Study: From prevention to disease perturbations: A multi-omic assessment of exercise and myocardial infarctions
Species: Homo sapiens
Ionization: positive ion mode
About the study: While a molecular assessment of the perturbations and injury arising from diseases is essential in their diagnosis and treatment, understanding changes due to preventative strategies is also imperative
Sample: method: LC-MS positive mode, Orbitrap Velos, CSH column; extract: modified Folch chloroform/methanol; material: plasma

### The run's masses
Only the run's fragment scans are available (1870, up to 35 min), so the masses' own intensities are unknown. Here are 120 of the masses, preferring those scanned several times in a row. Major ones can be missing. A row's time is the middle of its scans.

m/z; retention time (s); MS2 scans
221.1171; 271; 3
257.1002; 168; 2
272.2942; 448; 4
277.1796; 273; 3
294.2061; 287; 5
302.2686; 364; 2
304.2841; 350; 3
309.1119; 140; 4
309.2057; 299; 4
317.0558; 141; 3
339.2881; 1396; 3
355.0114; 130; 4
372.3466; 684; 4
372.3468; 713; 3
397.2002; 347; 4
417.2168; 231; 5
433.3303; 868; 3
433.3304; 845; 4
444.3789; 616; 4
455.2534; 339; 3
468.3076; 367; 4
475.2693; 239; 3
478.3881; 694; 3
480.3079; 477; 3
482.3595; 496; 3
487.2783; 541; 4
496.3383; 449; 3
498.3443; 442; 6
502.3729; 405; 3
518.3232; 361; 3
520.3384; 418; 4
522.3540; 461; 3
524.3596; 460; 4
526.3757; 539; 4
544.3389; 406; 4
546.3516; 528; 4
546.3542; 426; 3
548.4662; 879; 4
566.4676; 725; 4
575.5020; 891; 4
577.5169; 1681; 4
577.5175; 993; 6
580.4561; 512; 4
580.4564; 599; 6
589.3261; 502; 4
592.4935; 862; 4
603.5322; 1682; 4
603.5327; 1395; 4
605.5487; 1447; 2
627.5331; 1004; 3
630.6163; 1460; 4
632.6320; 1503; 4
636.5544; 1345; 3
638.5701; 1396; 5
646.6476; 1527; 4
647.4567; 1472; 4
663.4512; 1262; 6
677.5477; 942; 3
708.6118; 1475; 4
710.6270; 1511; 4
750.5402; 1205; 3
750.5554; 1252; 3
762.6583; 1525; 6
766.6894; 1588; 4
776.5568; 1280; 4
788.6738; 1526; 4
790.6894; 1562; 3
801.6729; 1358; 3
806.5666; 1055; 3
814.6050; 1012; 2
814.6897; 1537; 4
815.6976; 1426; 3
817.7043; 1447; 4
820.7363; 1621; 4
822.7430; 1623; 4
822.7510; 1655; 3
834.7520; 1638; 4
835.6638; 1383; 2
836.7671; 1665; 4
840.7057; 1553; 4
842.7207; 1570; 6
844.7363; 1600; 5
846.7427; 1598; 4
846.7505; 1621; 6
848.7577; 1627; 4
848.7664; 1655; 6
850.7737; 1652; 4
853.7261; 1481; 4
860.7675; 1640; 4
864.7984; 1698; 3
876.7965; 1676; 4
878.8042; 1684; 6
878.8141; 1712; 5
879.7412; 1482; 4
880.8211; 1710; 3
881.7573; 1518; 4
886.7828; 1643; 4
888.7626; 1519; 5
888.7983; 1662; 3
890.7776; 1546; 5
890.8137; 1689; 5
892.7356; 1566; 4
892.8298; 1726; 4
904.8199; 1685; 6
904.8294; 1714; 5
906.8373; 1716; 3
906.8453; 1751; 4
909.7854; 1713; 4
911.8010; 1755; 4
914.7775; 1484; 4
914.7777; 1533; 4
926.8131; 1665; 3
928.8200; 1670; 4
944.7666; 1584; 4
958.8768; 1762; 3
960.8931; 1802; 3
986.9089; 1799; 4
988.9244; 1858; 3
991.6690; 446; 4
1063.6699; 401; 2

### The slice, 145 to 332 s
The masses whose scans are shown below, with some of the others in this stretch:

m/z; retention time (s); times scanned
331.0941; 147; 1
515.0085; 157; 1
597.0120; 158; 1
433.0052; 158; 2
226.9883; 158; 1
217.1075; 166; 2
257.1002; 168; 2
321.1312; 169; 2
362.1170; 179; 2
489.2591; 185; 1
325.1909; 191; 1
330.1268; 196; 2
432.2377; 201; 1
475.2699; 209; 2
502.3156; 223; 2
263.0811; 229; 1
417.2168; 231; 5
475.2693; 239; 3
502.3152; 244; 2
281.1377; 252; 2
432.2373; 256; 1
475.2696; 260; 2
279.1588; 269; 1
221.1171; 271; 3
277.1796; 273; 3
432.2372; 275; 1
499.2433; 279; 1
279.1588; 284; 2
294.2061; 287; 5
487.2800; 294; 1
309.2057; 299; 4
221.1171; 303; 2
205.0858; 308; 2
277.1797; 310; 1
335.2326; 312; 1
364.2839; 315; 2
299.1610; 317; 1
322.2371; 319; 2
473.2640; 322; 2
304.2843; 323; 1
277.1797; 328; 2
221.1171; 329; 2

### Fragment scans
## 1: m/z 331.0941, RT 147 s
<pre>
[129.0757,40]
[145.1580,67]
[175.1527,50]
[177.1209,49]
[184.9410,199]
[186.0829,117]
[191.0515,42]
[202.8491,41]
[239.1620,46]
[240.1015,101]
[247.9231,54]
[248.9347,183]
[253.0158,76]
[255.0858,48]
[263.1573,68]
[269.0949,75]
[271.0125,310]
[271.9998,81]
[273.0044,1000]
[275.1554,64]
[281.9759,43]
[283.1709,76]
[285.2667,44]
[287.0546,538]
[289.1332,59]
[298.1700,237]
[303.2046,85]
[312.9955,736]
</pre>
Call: Best ion formula, uncertain: C19H16NaO4+. This ion alone may not settle the call.

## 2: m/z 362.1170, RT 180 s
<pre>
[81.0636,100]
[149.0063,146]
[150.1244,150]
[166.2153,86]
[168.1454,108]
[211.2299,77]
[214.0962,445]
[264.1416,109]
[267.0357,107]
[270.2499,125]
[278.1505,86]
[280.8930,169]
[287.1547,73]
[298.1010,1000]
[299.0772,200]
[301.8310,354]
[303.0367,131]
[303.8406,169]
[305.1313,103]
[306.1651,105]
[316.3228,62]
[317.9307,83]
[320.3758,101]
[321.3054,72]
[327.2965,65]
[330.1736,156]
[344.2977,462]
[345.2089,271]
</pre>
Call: The ion is C17H20N3O4S+. This scan alone may not settle the call.

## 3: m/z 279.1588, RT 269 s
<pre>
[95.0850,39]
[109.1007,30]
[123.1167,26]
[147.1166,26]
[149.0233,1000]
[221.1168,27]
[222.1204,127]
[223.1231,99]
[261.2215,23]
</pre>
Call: C16H23O4+; most likely C16H22O4 as [M+H]+. No structure assigned. Likely class: Benzene and substituted derivatives.
Peak formulas, by exact mass: 149.0233: C8H5O3+ (loss of C8H18O)

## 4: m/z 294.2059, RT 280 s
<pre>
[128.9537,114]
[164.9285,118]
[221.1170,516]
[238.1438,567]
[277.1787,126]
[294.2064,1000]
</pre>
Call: C17H28NO3+; most likely C17H27NO3 as [M+H]+. No structure assigned.
Peak formulas, by exact mass: 221.1170: C13H17O3+ (loss of C4H11N); 238.1438: C13H20NO3+ (loss of C4H8); 277.1787: C17H25O3+ (loss of NH3); 294.2064: C17H28NO3+ precursor

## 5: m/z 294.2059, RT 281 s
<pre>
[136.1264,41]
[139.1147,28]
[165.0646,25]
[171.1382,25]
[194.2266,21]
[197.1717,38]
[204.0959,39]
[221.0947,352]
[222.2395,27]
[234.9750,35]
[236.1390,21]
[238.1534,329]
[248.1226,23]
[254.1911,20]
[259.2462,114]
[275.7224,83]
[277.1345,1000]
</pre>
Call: The ion is C17H28NO3+. This scan alone may not settle the call. Much of the strong signal is not assigned to this ion.

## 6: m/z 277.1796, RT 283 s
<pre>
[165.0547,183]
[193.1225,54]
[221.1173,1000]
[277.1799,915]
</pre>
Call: C17H25O3+; most likely C17H24O3 as [M+H]+. No structure assigned.
Peak formulas, by exact mass: 165.0547: C9H9O3+ (loss of C8H16); 193.1225: C12H17O2+ (loss of C5H8O); 221.1173: C13H17O3+ (loss of C4H8); 277.1799: C17H25O3+ precursor

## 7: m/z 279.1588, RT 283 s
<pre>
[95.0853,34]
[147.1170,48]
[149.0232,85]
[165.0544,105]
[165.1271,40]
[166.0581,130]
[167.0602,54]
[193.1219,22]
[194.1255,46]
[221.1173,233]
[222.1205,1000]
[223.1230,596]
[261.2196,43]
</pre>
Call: C16H23O4+; most likely C16H22O4 as [M+H]+. No structure assigned.

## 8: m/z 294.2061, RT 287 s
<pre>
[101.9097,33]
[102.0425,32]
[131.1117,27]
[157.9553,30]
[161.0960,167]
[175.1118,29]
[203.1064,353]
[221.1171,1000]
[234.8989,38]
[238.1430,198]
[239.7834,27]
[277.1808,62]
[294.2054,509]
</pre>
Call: Best ion formula, uncertain: C17H28NO3+.
Peak formulas, by exact mass: 161.0960: C11H13O+ (loss of C6H15NO2); 221.1171: C13H17O3+ (loss of C4H11N); 238.1430: C13H20NO3+ (loss of C4H8); 277.1808: C17H25O3+ (loss of NH3); 294.2054: C17H28NO3+ precursor

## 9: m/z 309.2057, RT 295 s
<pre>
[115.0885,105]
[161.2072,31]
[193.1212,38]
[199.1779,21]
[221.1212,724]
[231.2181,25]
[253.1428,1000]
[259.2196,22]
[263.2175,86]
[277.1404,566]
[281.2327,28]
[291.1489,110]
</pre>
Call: The ion is C18H29O4+. This scan alone may not settle the call. Much of the strong signal is not assigned to this ion.

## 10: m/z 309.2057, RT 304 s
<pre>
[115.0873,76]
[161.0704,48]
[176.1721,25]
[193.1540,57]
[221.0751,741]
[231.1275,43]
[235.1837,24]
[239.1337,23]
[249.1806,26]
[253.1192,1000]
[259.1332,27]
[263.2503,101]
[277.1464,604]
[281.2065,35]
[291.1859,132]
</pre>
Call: The ion is C18H29O4+. This scan alone may not settle the call. Much of the strong signal is not assigned to this ion.

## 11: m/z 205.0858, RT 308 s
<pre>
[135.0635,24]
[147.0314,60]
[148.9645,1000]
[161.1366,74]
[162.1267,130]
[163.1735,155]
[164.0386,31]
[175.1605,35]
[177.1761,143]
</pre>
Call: Best ion formula, uncertain: C12H13O3+. This scan alone may not settle the call. Much of the strong signal is not assigned to this ion.

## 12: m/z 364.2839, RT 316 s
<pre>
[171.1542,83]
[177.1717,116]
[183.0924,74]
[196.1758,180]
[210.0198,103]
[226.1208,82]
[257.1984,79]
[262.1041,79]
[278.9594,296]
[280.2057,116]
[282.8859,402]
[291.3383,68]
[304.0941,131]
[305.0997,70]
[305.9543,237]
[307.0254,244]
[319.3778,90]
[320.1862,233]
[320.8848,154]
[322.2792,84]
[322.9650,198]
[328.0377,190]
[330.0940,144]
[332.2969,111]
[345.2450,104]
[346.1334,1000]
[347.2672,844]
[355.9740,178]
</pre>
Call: Best ion formula, uncertain: C22H38NO3+. Much of the strong signal is not assigned to this ion.

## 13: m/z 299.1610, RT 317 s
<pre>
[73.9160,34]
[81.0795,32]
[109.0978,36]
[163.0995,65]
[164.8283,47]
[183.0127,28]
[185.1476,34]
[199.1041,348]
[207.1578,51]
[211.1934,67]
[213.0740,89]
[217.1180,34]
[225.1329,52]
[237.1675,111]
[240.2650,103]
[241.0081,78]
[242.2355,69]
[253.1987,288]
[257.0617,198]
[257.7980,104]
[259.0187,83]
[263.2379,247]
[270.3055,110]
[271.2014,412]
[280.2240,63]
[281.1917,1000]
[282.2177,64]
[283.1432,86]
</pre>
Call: The ion is C17H24NaO3+. This ion alone may not settle the call. Much of the strong signal is not assigned to this ion.

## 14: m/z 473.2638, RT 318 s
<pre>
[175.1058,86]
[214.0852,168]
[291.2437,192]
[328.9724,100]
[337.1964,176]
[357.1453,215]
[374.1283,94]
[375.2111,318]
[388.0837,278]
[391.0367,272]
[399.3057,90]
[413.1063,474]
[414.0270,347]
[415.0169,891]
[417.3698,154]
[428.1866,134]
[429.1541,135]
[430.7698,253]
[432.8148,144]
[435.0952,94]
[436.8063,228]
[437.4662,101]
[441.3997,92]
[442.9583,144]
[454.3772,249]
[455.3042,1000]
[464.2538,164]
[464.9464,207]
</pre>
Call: Best ion formula, uncertain: C26H37N2O6+. This scan alone may not settle the call. Much of the strong signal is not assigned to this ion.

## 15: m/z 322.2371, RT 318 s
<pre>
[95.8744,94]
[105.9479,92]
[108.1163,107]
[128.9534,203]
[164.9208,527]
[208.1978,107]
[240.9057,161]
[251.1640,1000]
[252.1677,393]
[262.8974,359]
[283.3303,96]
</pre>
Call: Best ion formula, uncertain: C19H32NO3+. This scan alone may not settle the call.

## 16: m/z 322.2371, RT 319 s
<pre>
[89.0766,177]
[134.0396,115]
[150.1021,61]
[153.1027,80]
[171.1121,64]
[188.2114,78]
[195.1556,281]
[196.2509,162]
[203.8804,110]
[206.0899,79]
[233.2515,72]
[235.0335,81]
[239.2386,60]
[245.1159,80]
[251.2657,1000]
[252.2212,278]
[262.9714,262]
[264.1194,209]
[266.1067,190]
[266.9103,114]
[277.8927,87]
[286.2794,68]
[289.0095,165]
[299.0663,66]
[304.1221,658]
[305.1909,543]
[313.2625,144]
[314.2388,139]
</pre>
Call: Best ion formula, uncertain: C19H32NO3+.

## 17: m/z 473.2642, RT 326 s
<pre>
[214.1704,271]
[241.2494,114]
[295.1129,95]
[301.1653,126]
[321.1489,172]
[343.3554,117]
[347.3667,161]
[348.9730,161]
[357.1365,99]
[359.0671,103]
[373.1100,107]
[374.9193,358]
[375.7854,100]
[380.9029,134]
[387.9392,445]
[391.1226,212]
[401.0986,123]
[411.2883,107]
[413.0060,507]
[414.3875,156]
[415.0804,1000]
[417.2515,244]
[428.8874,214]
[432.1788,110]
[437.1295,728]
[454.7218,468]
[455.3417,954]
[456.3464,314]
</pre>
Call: Best ion formula, uncertain: C26H37N2O6+. This scan alone may not settle the call. Much of the strong signal is not assigned to this ion.

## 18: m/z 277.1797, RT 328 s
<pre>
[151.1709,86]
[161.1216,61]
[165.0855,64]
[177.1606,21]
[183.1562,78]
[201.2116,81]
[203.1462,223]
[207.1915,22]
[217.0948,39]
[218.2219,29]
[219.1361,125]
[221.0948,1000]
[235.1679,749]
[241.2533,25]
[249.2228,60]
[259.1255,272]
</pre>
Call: The ion is C17H25O3+. This scan alone may not settle the call. Much of the strong signal is not assigned to this ion.

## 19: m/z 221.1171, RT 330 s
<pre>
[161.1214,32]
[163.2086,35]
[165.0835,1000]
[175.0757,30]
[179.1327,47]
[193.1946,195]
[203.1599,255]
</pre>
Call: The ion is C13H17O3+. This scan alone may not settle the call. Much of the strong signal is not assigned to this ion.

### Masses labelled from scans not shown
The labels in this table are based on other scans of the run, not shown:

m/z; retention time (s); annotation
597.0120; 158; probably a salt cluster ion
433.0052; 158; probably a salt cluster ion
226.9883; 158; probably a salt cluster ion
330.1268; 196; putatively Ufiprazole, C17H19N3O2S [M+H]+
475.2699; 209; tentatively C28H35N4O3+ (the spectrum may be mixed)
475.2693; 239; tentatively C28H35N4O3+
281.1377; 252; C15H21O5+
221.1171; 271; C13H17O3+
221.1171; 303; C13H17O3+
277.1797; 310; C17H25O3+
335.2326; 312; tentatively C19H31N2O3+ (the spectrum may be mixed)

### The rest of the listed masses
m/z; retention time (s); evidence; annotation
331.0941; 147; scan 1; tentatively C19H16NaO4+
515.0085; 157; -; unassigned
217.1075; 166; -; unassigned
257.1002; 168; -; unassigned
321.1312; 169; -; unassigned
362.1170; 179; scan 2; probably C17H20N3O4S+
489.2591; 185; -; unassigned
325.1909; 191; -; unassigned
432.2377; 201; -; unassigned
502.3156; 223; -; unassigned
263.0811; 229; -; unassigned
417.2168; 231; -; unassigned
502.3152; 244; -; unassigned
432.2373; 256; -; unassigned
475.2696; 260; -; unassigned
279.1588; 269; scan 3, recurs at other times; probably C16H22O4 [M+H]+ (perhaps background, or a peak's tail)
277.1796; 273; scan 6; probably C17H24O3 [M+H]+
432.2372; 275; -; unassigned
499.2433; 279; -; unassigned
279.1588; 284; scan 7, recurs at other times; probably C16H22O4 [M+H]+ (perhaps background, or a peak's tail)
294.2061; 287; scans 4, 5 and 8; probably C17H27NO3 [M+H]+
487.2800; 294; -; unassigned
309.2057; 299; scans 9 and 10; probably C18H29O4+ (the spectrum may be mixed)
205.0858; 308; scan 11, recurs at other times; tentatively C12H13O3+ (the spectrum may be mixed) (perhaps background, or a peak's tail)
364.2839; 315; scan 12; tentatively C22H38NO3+ (the spectrum may be mixed)
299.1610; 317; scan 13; probably C17H24NaO3+ (the spectrum may be mixed)
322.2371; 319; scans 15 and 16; tentatively C19H32NO3+
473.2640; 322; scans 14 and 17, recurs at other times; tentatively C26H37N2O6+ (the spectrum may be mixed) (perhaps background, or a peak's tail)
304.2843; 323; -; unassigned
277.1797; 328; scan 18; probably C17H25O3+ (the spectrum may be mixed)
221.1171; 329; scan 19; probably C13H17O3+ (the spectrum may be mixed)